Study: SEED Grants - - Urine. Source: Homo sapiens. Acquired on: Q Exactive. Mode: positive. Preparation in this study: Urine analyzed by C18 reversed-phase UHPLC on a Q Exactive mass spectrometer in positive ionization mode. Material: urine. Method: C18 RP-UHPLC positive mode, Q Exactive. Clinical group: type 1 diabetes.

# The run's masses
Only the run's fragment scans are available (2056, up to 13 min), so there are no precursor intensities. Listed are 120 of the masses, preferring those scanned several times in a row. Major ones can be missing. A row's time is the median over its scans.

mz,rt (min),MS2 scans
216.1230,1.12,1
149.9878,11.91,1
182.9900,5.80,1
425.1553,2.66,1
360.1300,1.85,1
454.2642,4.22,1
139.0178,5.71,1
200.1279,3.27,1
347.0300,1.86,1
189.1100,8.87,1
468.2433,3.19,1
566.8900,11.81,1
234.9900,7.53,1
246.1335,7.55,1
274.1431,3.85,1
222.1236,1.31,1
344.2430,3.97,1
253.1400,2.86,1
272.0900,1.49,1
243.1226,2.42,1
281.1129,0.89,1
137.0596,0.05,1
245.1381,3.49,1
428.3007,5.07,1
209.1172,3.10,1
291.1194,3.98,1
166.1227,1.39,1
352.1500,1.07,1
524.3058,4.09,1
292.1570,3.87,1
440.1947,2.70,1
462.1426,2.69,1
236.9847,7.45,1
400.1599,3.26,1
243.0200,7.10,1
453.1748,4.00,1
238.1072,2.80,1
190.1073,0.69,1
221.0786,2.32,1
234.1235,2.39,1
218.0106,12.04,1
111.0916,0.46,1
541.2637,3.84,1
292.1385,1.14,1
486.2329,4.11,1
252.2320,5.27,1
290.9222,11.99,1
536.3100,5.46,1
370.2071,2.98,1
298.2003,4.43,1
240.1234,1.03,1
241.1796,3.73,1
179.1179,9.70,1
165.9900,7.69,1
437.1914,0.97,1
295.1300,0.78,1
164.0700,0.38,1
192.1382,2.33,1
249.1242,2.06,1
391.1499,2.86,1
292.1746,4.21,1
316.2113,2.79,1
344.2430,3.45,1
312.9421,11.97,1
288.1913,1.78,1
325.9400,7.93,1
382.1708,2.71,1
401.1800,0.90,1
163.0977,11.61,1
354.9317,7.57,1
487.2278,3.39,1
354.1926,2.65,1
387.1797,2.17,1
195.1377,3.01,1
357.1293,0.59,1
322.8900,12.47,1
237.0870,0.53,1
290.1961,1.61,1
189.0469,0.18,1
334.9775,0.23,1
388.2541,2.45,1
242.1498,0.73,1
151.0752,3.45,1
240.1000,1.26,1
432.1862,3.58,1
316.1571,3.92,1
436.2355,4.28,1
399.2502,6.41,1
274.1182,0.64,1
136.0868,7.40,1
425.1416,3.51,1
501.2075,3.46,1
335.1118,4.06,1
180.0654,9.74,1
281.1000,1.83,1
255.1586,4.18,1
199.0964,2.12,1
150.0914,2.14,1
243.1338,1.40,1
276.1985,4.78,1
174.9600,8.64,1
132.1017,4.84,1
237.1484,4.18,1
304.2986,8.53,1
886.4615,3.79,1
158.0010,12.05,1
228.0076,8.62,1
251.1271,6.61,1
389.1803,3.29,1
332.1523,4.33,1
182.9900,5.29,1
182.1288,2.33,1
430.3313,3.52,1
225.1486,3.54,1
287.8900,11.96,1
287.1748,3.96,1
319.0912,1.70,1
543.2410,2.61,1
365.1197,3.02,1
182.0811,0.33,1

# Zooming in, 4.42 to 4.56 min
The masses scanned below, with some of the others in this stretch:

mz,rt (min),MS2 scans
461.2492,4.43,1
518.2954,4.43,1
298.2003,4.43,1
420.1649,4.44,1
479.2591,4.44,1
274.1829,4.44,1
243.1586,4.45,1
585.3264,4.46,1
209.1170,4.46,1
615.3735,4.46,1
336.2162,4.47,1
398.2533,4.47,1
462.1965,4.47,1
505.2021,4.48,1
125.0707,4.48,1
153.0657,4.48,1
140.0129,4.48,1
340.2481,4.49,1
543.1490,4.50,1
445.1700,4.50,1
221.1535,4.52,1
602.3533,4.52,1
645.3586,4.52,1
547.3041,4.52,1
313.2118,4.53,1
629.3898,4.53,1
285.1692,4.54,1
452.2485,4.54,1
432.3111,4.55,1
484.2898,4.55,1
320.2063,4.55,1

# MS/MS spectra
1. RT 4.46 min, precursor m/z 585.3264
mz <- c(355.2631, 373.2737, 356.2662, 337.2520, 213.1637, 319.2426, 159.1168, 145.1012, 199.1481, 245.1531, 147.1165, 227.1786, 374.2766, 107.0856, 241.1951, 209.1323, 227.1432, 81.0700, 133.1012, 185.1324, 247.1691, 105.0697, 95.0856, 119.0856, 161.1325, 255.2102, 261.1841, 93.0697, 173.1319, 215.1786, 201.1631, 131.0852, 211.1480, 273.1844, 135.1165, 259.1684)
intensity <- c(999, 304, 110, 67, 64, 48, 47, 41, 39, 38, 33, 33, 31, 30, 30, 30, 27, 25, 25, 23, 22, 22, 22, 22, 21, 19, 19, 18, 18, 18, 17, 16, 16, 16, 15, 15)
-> Ion C30H49O11+, likely [M+H]+ of C30H48O11; structure open. Class: Steroids and steroid derivatives.
Structure candidates for C30H48O11 [M+H]+, most likely first:
hyocholate 6-O-(beta-glucuronate), CC(CCC(=O)O)C1CCC2C3C(O)C(OC4OC(C(=O)O)C(O)C(O)C4O)C4CC(O)CCC4(C)C3CCC12C: 0.08
CC(CCC(=O)O)C1CCC2C3C(OC4OC(C(=O)O)C(O)C(O)C4O)C(O)C4CC(O)CCC4(C)C3CCC12C: 0.06
none of these: 0.86
Fragment ions:
373.2737: C24H37O3+
355.2631: C24H35O2+
319.2426: C24H31+
213.1637: C16H21+
159.1168: C12H15+
145.1012: C11H13+

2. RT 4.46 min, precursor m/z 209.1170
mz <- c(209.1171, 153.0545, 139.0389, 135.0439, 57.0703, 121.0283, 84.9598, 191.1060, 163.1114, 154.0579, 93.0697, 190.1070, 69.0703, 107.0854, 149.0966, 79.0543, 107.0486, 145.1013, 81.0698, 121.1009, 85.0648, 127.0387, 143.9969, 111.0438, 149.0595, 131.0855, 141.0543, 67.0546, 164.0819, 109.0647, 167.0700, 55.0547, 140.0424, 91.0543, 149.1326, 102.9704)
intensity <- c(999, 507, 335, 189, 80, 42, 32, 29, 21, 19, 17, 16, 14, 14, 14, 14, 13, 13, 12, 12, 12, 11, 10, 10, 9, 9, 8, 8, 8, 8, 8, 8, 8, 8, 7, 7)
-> Ion formula C12H17O3+; adduct and structure open.
Fragment ions:
209.1171: C12H17O3+ (precursor)
191.1060: C12H15O2+ (H2O lost)
163.1114: C11H15O+ (CH2O2 lost)
153.0545: C8H9O3+ (C4H8 lost)
139.0389: C7H7O3+ (C5H10 lost)
135.0439: C8H7O2+ (C4H10O lost)
121.0283: C7H5O2+ (C5H12O lost)
57.0703: C4H9+

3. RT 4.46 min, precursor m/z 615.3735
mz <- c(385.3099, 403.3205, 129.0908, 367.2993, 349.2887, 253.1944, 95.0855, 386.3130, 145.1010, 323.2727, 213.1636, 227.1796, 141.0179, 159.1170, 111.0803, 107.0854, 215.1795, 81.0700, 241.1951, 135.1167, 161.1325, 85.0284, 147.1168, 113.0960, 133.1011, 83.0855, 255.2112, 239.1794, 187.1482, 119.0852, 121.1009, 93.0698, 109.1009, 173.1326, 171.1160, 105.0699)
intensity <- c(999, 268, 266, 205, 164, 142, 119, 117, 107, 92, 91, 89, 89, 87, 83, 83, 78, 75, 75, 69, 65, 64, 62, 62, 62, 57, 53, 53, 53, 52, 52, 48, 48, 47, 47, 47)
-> Ion C32H55O11+, likely [M+H]+ of C32H54O11; structure open. Class: Steroids and steroid derivatives.
Fragment ions:
403.3205: C26H43O3+
385.3099: C26H41O2+
323.2727: C24H35+
255.2112: C19H27+
253.1944: C19H25+
241.1951: C18H25+
239.1794: C18H23+
227.1796: C17H23+
215.1795: C16H23+
213.1636: C16H21+
187.1482: C14H19+
173.1326: C13H17+
171.1160: C13H15+
161.1325: C12H17+
159.1170: C12H15+
147.1168: C11H15+
145.1010: C11H13+
141.0179: C6H5O4+
135.1167: C10H15+
133.1011: C10H13+
129.0908: C7H13O2+
121.1009: C9H13+
119.0852: C9H11+
113.0960: C7H13O+
111.0803: C7H11O+
109.1009: C8H13+
107.0854: C8H11+
105.0699: C8H9+
95.0855: C7H11+
93.0698: C7H9+
85.0284: C4H5O2+
83.0855: C6H11+
81.0700: C6H9+

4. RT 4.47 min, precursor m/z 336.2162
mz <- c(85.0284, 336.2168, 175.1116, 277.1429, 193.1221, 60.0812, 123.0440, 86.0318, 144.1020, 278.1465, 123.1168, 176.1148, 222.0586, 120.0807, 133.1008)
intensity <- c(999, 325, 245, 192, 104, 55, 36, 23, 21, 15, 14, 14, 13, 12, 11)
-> Ion formula probably C19H30NO4+.
Fragment ions:
336.2168: C19H30NO4+ (precursor)
277.1429: C16H21O4+ (C3H9N lost)
193.1221: C12H17O2+
175.1116: C12H15O+
85.0284: C4H5O2+
60.0812: C3H10N+

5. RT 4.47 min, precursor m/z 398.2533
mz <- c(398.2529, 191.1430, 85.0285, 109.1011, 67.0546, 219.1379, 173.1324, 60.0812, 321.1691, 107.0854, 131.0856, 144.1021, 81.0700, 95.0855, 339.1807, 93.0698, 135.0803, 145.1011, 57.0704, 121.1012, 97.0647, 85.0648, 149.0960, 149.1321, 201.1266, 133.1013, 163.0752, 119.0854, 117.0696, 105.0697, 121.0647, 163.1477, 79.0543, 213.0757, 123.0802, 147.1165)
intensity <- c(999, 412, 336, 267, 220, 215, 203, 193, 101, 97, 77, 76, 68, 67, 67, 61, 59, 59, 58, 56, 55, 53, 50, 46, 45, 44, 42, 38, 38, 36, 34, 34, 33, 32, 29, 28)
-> Fragments are those of a acylcarnitine. Mass fits CAR 14:3;O2, C21H35NO6, as [M+H]+.
Fragment ions:
398.2529: C21H36NO6+ (precursor)
339.1807: C18H27O6+ (C3H9N lost)
321.1691: C18H25O5+
219.1379: C14H19O2+
213.0757: C10H13O5+
201.1266: C14H17O+
191.1430: C13H19O+
173.1324: C13H17+
163.1477: C12H19+
163.0752: C10H11O2+
149.1321: C11H17+
149.0960: C10H13O+
147.1165: C11H15+
145.1011: C11H13+
144.1021: C7H14NO2+
135.0803: C9H11O+
133.1013: C10H13+
131.0856: C10H11+
123.0802: C8H11O+
121.1012: C9H13+
121.0647: C8H9O+
119.0854: C9H11+
117.0696: C9H9+
109.1011: C8H13+
107.0854: C8H11+
105.0697: C8H9+
97.0647: C6H9O+
95.0855: C7H11+
93.0698: C7H9+
85.0648: C5H9O+
85.0285: C4H5O2+
81.0700: C6H9+
79.0543: C6H7+
67.0546: C5H7+
60.0812: C3H10N+
57.0704: C4H9+

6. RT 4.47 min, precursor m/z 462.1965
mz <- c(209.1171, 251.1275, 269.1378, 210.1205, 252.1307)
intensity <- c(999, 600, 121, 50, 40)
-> Ion C20H32NO11+, likely [M+NH4]+ of C20H28O11; structure open.
Fragment ions:
269.1378: C14H21O5+
251.1275: C14H19O4+
209.1171: C12H17O3+

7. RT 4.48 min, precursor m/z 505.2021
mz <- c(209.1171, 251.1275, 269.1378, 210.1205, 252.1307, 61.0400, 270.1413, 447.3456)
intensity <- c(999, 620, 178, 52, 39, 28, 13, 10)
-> Tentative formulas, best first: C21H33N2O12+, score 0.70. Assuming C21H33N2O12+: fragment formulas: 269.1378 C14H21O5+, 251.1275 C14H19O4+, 209.1171 C12H17O3+.

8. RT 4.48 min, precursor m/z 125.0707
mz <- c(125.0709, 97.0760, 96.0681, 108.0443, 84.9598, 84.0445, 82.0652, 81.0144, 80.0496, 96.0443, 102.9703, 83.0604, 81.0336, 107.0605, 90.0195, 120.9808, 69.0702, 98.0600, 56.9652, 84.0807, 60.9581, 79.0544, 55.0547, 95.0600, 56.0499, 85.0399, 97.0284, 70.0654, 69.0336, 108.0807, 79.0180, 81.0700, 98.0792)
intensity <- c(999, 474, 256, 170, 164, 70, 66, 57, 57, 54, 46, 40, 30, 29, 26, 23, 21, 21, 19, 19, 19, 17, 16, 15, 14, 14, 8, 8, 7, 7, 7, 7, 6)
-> Ion C6H9N2O+, likely [M+H]+ of C6H8N2O; structure open.
Fragment ions:
125.0709: C6H9N2O+ (precursor)
108.0443: C6H6NO+ (NH3 lost)
107.0605: C6H7N2+ (H2O lost)
98.0600: C5H8NO+ (HCN lost)
97.0760: C5H9N2+ (CO lost)
96.0443: C5H6NO+ (CH3N lost)
84.0445: C4H6NO+ (C2H3N lost)
83.0604: C4H7N2+ (C2H2O lost)
82.0652: C5H8N+ (HNCO lost)
81.0336: C5H5O+ (CH4N2 lost)
80.0496: C5H6N+ (CH3NO lost)
69.0702: C5H9+ (CN2O lost)

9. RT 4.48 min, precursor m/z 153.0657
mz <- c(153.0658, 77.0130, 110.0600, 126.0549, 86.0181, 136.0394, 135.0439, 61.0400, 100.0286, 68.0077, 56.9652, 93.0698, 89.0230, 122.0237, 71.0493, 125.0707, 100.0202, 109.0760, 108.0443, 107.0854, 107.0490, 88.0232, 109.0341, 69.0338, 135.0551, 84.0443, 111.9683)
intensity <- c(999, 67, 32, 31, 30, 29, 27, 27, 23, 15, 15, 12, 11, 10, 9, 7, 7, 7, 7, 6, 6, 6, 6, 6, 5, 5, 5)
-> Likely N1-Methyl-2-pyridone-5-carboxamide, Cn1cc(C(N)=O)ccc1=O (C7H8N2O2, [M+H]+).
Structure candidates for C7H8N2O2 [M+H]+, most likely first:
N1-Methyl-2-pyridone-5-carboxamide, Cn1cc(C(N)=O)ccc1=O: 0.86
none of these: 0.14
Fragment ions:
153.0658: C7H9N2O2+ (precursor)
136.0394: C7H6NO2+ (NH3 lost)
135.0551: C7H7N2O+ (H2O lost)
126.0549: C6H8NO2+ (HCN lost)
125.0707: C6H9N2O+ (CO lost)
122.0237: C6H4NO2+ (CH5N lost)
110.0600: C6H8NO+ (HNCO lost)
109.0760: C6H9N2+ (CO2 lost)
108.0443: C6H6NO+ (CH3NO lost)
84.0443: C4H6NO+ (C3H3NO lost)
77.0130: C4HN2+ (C3H8O2 lost)
71.0493: C4H7O+ (C3H2N2O lost)
69.0338: C4H5O+ (C3H4N2O lost)

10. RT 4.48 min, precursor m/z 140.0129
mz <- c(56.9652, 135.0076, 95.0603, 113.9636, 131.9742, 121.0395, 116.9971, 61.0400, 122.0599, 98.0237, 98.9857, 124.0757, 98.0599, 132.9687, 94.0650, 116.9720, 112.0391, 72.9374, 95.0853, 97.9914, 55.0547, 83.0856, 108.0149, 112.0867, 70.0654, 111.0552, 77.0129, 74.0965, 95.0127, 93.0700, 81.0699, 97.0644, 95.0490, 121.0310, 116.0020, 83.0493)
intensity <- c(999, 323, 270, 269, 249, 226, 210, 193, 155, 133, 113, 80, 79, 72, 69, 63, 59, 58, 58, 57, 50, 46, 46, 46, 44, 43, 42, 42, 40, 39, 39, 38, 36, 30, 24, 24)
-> Unassigned.

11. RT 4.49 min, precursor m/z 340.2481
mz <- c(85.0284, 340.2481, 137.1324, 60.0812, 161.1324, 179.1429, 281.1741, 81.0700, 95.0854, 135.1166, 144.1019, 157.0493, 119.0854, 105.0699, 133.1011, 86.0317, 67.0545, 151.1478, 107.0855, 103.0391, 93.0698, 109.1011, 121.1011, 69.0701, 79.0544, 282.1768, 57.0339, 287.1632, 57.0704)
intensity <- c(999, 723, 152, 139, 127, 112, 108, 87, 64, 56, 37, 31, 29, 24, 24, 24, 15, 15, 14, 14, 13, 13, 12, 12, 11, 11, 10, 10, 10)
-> Level 3: CAR 12:2 | C19H33NO4 | [M+H]+.
Fragment ions:
340.2481: C19H34NO4+ (precursor)
281.1741: C16H25O4+ (C3H9N lost)
179.1429: C12H19O+
161.1324: C12H17+
137.1324: C10H17+
135.1166: C10H15+
95.0854: C7H11+
85.0284: C4H5O2+
81.0700: C6H9+
60.0812: C3H10N+

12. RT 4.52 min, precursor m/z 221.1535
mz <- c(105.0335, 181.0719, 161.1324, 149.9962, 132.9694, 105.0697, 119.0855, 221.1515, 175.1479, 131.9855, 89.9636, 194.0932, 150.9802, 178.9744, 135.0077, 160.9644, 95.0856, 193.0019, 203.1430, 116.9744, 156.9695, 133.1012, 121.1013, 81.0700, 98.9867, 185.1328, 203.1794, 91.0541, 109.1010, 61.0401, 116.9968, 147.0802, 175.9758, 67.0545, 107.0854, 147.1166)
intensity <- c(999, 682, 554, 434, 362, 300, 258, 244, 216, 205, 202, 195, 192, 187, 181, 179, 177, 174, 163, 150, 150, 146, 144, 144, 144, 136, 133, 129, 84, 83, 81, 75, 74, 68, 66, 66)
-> Ion formula probably C14H21O2+.

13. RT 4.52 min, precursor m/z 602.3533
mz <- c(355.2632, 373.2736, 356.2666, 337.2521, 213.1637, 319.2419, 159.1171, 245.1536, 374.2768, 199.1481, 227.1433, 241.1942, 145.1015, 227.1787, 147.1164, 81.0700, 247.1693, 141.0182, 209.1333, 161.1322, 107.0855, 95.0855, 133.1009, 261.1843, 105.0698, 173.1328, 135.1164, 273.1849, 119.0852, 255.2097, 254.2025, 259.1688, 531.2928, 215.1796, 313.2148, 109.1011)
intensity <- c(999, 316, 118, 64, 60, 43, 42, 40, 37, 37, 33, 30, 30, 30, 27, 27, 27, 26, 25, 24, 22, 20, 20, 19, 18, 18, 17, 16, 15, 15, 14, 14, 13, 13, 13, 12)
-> Appears at about the same time as scan 1, and together they fit one molecule, C30H48O11, as [M+H]+ there and [M+NH4]+ here. So this ion is probably C30H52NO11+.

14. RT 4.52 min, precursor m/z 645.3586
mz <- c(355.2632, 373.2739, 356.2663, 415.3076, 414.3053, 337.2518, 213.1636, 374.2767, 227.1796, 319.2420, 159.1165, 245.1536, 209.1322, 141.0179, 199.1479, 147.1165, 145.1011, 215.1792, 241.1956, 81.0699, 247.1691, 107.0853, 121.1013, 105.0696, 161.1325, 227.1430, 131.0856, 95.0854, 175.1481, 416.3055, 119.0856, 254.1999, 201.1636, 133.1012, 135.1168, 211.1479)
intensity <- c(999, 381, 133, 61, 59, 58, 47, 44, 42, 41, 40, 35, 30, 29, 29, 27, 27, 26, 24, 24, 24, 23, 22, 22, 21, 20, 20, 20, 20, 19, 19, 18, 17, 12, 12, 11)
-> Tentative formulas, best first: C31H53N2O12+, score 0.19.

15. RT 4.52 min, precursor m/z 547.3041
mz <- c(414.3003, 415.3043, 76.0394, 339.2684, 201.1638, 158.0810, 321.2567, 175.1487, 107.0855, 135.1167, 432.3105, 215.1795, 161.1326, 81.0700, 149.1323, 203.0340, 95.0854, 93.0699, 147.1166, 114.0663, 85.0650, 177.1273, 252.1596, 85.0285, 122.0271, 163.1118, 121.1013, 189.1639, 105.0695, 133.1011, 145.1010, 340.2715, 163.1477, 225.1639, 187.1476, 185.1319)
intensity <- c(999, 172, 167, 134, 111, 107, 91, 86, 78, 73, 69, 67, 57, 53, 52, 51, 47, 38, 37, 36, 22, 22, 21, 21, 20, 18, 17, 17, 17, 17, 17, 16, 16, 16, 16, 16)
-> Ion formula C26H47N2O8S+; adduct and structure open.

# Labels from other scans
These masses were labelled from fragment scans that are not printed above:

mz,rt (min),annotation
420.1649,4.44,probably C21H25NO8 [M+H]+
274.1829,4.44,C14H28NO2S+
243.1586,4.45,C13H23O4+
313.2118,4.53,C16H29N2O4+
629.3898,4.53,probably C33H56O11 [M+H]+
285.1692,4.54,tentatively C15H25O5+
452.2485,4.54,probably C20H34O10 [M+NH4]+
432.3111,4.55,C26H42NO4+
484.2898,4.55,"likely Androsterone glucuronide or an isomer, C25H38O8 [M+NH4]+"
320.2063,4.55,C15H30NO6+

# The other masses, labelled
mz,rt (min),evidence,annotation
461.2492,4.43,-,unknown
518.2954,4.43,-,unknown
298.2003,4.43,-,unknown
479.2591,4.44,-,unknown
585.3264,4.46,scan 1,probably C30H48O11 [M+H]+
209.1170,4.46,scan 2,C12H17O3+
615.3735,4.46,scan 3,probably C32H54O11 [M+H]+
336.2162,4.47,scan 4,tentatively C19H30NO4+
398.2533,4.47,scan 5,"CAR 14:3;O2, C21H35NO6 [M+H]+"
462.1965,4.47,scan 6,probably C20H28O11 [M+NH4]+
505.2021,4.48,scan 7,unknown
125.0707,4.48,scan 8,probably C6H8N2O [M+H]+
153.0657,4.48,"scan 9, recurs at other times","likely N1-Methyl-2-pyridone-5-carboxamide, C7H8N2O2 [M+H]+ (perhaps background, or a peak's tail)"
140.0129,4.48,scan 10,unknown
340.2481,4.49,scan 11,"CAR 12:2, C19H33NO4 [M+H]+"
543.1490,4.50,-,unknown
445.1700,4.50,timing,probably [M+H]+ of the molecule that gives 462.1965 (C20H28O11)
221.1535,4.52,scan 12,tentatively C14H21O2+
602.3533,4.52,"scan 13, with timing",probably [M+NH4]+ of the molecule that gives 585.3264 (C30H48O11)
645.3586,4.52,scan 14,unknown
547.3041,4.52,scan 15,probably C26H47N2O8S+

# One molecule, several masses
- At 4.46 min, 2 masses probably come from one molecule, C30H48O11: 585.3264 [M+H]+ and 602.3533 [M+NH4]+.
- At 4.47 min, 2 masses probably come from one molecule, C20H28O11: 462.1965 [M+NH4]+ and 445.1700 [M+H]+.